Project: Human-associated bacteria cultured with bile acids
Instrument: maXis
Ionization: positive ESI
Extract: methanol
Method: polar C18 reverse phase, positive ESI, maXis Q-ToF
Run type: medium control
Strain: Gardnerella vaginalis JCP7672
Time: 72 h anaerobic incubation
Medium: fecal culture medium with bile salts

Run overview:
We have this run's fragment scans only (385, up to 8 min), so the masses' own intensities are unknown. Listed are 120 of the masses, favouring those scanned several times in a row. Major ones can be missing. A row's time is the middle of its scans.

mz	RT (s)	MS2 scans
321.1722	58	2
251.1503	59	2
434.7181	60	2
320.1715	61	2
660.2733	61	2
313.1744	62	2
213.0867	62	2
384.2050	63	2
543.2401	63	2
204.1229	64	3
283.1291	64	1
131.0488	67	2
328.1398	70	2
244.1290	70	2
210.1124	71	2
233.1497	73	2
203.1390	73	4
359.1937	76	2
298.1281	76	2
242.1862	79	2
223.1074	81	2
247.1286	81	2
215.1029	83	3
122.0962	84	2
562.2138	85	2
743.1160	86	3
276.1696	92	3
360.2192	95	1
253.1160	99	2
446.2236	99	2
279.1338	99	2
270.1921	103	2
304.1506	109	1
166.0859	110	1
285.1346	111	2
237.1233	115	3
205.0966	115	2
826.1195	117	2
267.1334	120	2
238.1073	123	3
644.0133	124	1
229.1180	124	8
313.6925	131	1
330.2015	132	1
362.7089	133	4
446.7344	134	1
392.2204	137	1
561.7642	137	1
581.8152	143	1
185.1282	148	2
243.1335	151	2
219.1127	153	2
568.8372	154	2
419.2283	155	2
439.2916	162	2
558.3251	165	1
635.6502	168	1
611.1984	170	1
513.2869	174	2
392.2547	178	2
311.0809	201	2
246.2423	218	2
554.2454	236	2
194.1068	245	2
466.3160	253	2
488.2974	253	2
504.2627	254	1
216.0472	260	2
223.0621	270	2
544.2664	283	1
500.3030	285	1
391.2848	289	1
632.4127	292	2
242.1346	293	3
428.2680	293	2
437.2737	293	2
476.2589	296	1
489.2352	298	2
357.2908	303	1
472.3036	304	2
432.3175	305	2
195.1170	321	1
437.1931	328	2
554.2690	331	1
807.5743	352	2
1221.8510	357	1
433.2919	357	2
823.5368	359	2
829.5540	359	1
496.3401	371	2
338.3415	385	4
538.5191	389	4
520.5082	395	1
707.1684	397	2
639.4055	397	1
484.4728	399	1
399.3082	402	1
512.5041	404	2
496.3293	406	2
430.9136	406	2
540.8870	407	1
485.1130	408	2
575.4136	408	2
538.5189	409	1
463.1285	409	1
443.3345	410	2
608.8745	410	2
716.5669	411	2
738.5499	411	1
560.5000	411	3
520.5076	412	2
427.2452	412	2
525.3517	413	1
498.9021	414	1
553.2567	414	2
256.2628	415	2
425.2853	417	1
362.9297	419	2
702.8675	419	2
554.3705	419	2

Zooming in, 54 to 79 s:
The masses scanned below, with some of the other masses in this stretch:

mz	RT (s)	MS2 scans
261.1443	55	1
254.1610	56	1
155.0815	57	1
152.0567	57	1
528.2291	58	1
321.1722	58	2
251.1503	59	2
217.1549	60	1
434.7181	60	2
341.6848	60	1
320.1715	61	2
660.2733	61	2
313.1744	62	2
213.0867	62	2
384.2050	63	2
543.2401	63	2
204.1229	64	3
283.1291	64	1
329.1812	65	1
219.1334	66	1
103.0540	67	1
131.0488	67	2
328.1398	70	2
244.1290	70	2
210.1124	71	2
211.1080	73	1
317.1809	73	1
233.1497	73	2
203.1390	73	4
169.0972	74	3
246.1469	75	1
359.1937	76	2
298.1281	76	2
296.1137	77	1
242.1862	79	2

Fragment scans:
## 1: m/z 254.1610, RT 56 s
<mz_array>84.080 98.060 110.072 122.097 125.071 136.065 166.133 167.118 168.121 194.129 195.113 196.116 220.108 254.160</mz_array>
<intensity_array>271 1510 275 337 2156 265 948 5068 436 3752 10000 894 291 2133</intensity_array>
[M+H]+ of C11H19N5O2; a weak lead is Verpacamide A, NC(N)=NCCCC1NC(=O)C2CCCN2C1=O or something close to it. Estimated probability 0.66.
Annotated peaks: 98.060 C5H8NO+ (loss of C6H12N4O); 125.071 C6H9N2O+ (loss of C5H11N3O); 166.133 C9H16N3+ (loss of C2H4N2O2); 167.118 C9H15N2O+ (loss of C2H5N3O); 194.129 C10H16N3O+ (loss of CH4N2O); 195.113 C10H15N2O2+ (loss of CH5N3); 254.160 C11H20N5O2+ (precursor)

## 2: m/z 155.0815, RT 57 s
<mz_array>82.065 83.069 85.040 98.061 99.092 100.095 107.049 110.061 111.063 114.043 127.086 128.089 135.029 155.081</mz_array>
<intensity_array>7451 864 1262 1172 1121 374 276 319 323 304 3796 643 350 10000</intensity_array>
[M+H]+ of C7H10N2O2; probably Cyclo-prolylglycine, O=C1NCC(=O)N2CCCC12 or a near isomer. Estimated probability 0.78.
Annotated peaks: 82.065 C5H8N+ (loss of C2H3NO2); 85.040 C3H5N2O+ (loss of C4H6O); 98.061 C5H8NO+ (loss of C2H3NO); 99.092 C5H11N2+ (loss of C2O2); 110.061 C6H8NO+ (loss of CH3NO); 127.086 C6H11N2O+ (loss of CO); 155.081 C7H11N2O2+ (precursor)

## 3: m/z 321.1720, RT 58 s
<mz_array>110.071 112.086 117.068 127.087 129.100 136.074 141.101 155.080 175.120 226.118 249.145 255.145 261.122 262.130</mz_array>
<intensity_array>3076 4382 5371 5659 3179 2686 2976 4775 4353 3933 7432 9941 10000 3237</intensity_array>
Fragments with one fitting formula: 127.087 C6H11N2O+, 112.086 C5H10N3+, 110.071 C5H8N3+. Often a marker: 110.071 (histidine immonium); isomers are possible. Formula: undetermined. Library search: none.

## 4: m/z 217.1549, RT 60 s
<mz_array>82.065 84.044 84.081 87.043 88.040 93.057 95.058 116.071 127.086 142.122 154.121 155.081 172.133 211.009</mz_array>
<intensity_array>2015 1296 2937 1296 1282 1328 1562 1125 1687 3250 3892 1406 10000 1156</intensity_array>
Ion formula probably C10H21N2O3+. Estimated probability 0.53.
Annotated peaks: 82.065 C5H8N+ (loss of C5H13NO3); 84.044 C4H6NO+ (loss of C6H15NO2); 84.081 C5H10N+ (loss of C5H11NO3); 88.040 C3H6NO2+ (loss of C7H15NO); 93.057 C6H7N+•; 116.071 C5H10NO2+ (loss of C5H11NO); 127.086 C6H11N2O+ (loss of C4H10O2); 142.122 C8H16NO+ (loss of C2H5NO2); 155.081 C7H11N2O2+; 172.133 C9H18NO2+ (loss of CH3NO)

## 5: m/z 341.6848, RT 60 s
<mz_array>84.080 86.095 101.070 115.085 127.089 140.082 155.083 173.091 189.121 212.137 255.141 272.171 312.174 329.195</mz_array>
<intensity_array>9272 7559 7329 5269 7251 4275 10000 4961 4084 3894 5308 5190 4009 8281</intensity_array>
Fragments with one fitting formula: 101.070 C4H9N2O+. Formula: undetermined. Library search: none.

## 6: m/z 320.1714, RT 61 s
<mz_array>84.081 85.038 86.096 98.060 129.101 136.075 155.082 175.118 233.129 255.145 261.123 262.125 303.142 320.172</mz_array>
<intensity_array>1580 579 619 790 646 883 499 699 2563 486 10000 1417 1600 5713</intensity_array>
[M+H]+ of C15H21N5O3; a weak lead is N=C(N)NCCCC1NC(=O)C(Cc2ccc(O)cc2)NC1=O or something close to it. Estimated probability 0.63.
Annotated peaks: 84.081 C5H10N+; 86.096 C5H12N+; 98.060 C5H8NO+; 136.075 C8H10NO+ (loss of C7H12N4O2); 155.082 C7H11N2O2+ (loss of C8H11N3O); 175.118 C6H15N4O2+ (loss of C9H7NO); 233.129 C13H17N2O2+ (loss of C2H5N3O); 255.145 C11H19N4O3+ (loss of C4H3N); 261.123 C14H17N2O3+ (loss of CH5N3); 320.172 C15H22N5O3+ (precursor)

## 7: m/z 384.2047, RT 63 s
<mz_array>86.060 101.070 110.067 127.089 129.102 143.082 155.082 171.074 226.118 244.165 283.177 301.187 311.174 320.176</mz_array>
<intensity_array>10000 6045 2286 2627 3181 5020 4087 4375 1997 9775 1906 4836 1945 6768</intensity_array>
Fragments with one fitting formula: 101.070 C4H9N2O+, 86.060 C4H8NO+. Formula: undetermined. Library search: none.

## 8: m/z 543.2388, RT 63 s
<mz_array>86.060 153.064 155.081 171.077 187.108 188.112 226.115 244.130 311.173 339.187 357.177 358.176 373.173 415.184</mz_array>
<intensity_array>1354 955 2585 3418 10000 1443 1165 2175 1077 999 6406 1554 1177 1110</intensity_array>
C22H35N6O10+; most likely C22H34N6O10 as [M+H]+. No structure assigned. A better scan would help confirm this. Estimated probability 0.75.
Annotated peaks: 86.060 C4H8NO+; 155.081 C7H11N2O2+; 171.077 C7H11N2O3+; 187.108 C8H15N2O3+; 226.115 C5H16N5O5+; 244.130 C10H18N3O4+; 339.187 C12H27N4O7+; 358.176 C19H24N3O4+ (loss of C3H11N3O6); 415.184 C17H27N4O8+ (loss of C5H8N2O2)

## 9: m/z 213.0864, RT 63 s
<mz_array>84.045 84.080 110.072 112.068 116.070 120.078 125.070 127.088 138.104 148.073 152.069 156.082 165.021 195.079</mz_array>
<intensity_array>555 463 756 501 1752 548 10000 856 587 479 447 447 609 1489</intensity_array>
Ion formula probably C9H13N2O4+. Estimated probability 0.56.
Annotated peaks: 84.045 C4H6NO+ (loss of C5H7NO3); 116.070 C5H10NO2+ (loss of C4H3NO2); 125.070 C6H9N2O+ (loss of C3H4O3)

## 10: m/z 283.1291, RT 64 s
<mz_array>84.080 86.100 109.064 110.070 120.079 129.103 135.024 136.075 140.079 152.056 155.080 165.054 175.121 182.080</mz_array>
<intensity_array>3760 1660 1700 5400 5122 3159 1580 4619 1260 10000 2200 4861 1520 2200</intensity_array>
The ion is C13H19N2O5+. A better scan would help confirm this.

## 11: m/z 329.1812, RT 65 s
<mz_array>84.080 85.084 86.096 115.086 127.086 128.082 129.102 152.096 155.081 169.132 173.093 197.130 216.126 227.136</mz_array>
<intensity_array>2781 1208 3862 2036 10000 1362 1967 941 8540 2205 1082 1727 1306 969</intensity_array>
Ion formula probably C14H25N4O5+. A better scan would help confirm this. Estimated probability 0.76.
Annotated peaks: 84.080 C5H10N+; 86.096 C5H12N+; 115.086 C5H11N2O+; 127.086 C6H11N2O+; 128.082 C5H10N3O+; 129.102 C6H13N2O+; 155.081 C7H11N2O2+ (loss of C7H14N2O3); 173.093 C7H13N2O3+ (loss of C7H12N2O2); 216.126 C13H16N2O+•; 227.136 C6H19N4O5+ (loss of C8H6)

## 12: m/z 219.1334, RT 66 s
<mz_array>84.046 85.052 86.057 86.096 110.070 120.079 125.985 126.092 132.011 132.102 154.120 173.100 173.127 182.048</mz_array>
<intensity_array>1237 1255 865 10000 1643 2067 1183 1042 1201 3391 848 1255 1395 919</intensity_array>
C9H19N2O4+; most likely C9H18N2O4 as [M+H]+. No structure assigned. Estimated probability 0.77.
Annotated peaks: 86.096 C5H12N+ (loss of C4H7NO4); 126.092 C7H12NO+ (loss of C2H7NO3); 132.102 C6H14NO2+ (loss of C3H5NO2)

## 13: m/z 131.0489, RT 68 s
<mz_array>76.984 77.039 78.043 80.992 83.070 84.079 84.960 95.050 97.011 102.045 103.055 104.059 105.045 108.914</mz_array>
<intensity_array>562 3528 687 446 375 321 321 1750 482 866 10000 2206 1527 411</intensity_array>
The ion is C9H7O+. A better scan would help confirm this. Estimated probability 0.98.
Annotated peaks: 77.039 C6H5+ (loss of C3H2O); 103.055 C8H7+ (loss of CO)

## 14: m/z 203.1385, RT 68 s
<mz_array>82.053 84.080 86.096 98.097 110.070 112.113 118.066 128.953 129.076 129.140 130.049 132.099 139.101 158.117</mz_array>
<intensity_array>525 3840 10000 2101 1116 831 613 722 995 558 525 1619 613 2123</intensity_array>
C9H19N2O3+; most likely C9H18N2O3 as [M+H]+. No structure assigned. Estimated probability 0.77.
Annotated peaks: 86.096 C5H12N+ (loss of C4H7NO3); 98.097 C6H12N+ (loss of C3H7NO3); 158.117 C8H16NO2+ (loss of CH3NO)

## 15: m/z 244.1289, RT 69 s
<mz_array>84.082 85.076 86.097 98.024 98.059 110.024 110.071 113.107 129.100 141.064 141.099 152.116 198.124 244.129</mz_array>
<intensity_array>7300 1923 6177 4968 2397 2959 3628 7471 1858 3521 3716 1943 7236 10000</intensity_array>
Ion formula probably C10H18N3O4+.

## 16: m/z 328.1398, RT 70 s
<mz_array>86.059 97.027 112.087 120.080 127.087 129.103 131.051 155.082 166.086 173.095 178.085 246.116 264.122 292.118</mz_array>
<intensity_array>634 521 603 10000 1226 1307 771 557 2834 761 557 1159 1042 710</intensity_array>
Ion formula probably C15H22NO7+. Estimated probability 0.55.
Annotated peaks: 86.059 C4H8NO+; 120.080 C8H10N+; 166.086 C9H12NO2+ (loss of C6H10O5); 264.122 C14H18NO4+ (loss of CH2O2 + H2O); 292.118 C15H18NO5+ (loss of 2 H2O)

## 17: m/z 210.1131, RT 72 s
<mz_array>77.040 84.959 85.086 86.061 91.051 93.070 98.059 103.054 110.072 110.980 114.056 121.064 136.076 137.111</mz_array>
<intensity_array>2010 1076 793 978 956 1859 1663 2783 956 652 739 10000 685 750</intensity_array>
C11H16NO3+; most likely C11H15NO3 as [M+H]+. No structure assigned. Estimated probability 0.81.
Annotated peaks: 77.040 C6H5+ (loss of C5H11NO3); 93.070 C7H9+ (loss of C4H7NO3); 98.059 C5H8NO+ (loss of C6H8O2); 103.054 C8H7+ (loss of C3H9NO3); 114.056 C5H8NO2+ (loss of C6H8O); 121.064 C8H9O+ (loss of C3H7NO2); 136.076 C8H10NO+ (loss of C3H6O2)
Structure candidates for C11H15NO3 [M+H]+, most likely first: 2-hydroxy-N-[2-(4-hydroxyphenyl)ethyl]propanamide, CC(O)C(=O)NCCc1ccc(O)cc1 (0.08); CN(CCc1cccc(O)c1)CC(=O)O (in silico) (0.05); other (0.87)

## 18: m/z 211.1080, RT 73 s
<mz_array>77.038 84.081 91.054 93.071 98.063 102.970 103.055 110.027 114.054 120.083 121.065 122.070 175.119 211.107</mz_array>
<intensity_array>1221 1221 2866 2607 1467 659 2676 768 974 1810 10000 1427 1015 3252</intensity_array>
C10H15N2O3+; most likely C10H14N2O3 as [M+H]+. No structure assigned. A better scan would help confirm this. Estimated probability 0.74.
Annotated peaks: 84.081 C5H10N+ (loss of C5H5NO3); 91.054 C7H7+ (loss of C3H8N2O3); 103.055 C8H7+ (loss of C2H8N2O3); 114.054 C5H8NO2+ (loss of C5H7NO); 121.065 C8H9O+ (loss of C2H6N2O2); 211.107 C10H15N2O3+ (precursor)

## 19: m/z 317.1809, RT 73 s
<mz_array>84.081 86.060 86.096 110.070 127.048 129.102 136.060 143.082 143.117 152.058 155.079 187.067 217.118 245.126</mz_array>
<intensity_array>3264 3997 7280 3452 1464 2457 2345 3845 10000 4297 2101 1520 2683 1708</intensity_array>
C13H25N4O5+; most likely C13H24N4O5 as [M+H]+. No structure assigned. A better scan would help confirm this. Estimated probability 0.73.
Annotated peaks: 84.081 C5H10N+; 86.060 C4H8NO+; 86.096 C5H12N+; 129.102 C6H13N2O+ (loss of C7H12N2O4); 136.060 C4H10NO4+ (loss of C9H15N3O); 143.082 C6H11N2O2+ (loss of C7H14N2O3); 143.117 C7H15N2O+ (loss of C6H10N2O4); 152.058 C7H8N2O2+•; 217.118 C9H17N2O4+ (loss of C4H8N2O)
Structure candidates for C13H24N4O5 [M+H]+, most likely first: Gly-Leu-Gln, CC(C)CC(NC(=O)CN)C(=O)NC(CCC(N)=O)C(=O)O (0.12); Gly-Ile-Gln, CCC(C)C(NC(=O)CN)C(=O)NC(CCC(N)=O)C(=O)O (0.09); other (0.79)

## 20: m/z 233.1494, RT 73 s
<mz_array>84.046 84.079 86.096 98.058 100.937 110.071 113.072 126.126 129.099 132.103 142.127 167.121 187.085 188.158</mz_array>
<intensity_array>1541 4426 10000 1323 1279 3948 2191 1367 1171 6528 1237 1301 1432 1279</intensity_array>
C10H21N2O4+; most likely C10H20N2O4 as [M+H]+. No structure assigned.

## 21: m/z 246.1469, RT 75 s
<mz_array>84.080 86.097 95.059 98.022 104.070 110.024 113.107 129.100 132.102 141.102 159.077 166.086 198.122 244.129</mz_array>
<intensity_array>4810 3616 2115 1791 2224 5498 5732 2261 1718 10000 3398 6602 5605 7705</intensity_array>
[M+H]+ of C10H19N3O4; a weak lead is Asn-Leu, CC(C)CC(NC(=O)C(N)CC(N)=O)C(=O)O or something close to it. Estimated probability 0.50.
Annotated peaks: 84.080 C5H10N+ (loss of C5H10N2O4); 86.097 C5H12N+ (loss of C5H8N2O4); 95.059 C5H7N2+ (loss of C5H13NO4); 104.070 C4H10NO2+ (loss of C6H10N2O2); 110.024 C5H4NO2+; 113.107 C6H13N2+ (loss of C4H7NO4); 132.102 C6H14NO2+ (loss of C4H6N2O2); 141.102 C7H13N2O+ (loss of C3H7NO3); 159.077 C6H11N2O3+ (loss of C4H9NO); 166.086 C9H12NO2+
Structure candidates for C10H19N3O4 [M+H]+, most likely first: Asn-Leu, CC(C)CC(NC(=O)C(N)CC(N)=O)C(=O)O (0.41); Asparaginyl-Isoleucine, CCC(C)C(NC(=O)C(N)CC(N)=O)C(=O)O (0.03); other (0.56)

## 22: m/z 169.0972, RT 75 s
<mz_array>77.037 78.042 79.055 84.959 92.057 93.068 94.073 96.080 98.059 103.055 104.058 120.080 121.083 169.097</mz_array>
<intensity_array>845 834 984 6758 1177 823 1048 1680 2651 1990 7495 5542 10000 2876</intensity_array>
Ion formula probably C8H13N2O2+.

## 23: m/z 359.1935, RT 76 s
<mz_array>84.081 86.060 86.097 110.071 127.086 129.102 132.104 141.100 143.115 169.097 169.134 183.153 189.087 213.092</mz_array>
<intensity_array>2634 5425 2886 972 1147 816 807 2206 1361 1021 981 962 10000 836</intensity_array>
Ion formula probably C15H27N4O6+. A better scan would help confirm this. Estimated probability 0.78.
Annotated peaks: 84.081 C5H10N+; 86.060 C4H8NO+; 86.097 C5H12N+; 110.071 C5H8N3+; 127.086 C6H11N2O+; 129.102 C6H13N2O+; 169.097 C8H13N2O2+ (loss of C7H14N2O4); 169.134 C9H17N2O+ (loss of C6H10N2O5); 189.087 C7H13N2O4+ (loss of C8H14N2O2)
Structure candidates for C15H26N4O6 [M+H]+, most likely first: CCC(C)C(NC(=O)CNC(=O)CNC(=O)C(C)NC(C)=O)C(=O)O (in silico) (0.08); COC(=O)C(C)NC(=O)C(C)NC(=O)C(C)NC(=O)C(C)NC(C)=O (0.03); other (0.89)

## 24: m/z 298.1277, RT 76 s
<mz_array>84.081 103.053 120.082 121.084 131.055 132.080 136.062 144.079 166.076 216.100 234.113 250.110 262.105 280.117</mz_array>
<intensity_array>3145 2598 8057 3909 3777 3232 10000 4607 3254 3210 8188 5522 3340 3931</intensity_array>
The ion is C14H20NO6+. A better scan would help confirm this.

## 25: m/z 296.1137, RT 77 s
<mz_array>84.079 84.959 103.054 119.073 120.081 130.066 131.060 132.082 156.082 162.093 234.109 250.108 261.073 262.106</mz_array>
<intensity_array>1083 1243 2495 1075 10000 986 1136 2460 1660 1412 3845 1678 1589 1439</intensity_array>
C14H18NO6+; most likely C14H17NO6 as [M+H]+. No structure assigned.

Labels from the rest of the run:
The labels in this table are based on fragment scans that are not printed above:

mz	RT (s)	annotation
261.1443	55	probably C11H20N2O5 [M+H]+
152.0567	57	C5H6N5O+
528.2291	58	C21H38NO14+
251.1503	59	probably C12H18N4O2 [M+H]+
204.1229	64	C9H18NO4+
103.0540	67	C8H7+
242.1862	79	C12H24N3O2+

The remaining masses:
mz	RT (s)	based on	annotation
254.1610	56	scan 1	tentatively Verpacamide A or an isomer, C11H19N5O2 [M+H]+
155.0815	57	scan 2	likely Cyclo-prolylglycine or an isomer, C7H10N2O2 [M+H]+
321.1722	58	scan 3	no label
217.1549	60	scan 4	tentatively C10H21N2O3+
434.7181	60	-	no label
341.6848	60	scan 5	no label
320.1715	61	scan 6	tentatively N=C(N)NCCCC1NC(=O)C(Cc2ccc(O)cc2)NC1=O or an isomer, C15H21N5O3 [M+H]+
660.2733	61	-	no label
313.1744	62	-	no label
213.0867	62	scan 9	tentatively C9H13N2O4+
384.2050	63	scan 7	no label
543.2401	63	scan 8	probably C22H34N6O10 [M+H]+
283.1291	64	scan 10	probably C13H19N2O5+
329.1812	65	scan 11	tentatively C14H25N4O5+
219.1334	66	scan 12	probably C9H18N2O4 [M+H]+
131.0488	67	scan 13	probably C9H7O+
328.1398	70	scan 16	tentatively C15H22NO7+
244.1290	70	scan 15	tentatively C10H18N3O4+
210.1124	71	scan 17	probably C11H15NO3 [M+H]+
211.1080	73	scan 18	probably C10H14N2O3 [M+H]+
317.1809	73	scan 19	probably C13H24N4O5 [M+H]+
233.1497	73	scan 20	probably C10H20N2O4 [M+H]+
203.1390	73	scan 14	probably C9H18N2O3 [M+H]+
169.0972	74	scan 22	tentatively C8H13N2O2+
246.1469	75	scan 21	tentatively Asn-Leu or an isomer, C10H19N3O4 [M+H]+
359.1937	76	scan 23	tentatively C15H27N4O6+
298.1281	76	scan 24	probably C14H20NO6+
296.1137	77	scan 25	probably C14H17NO6 [M+H]+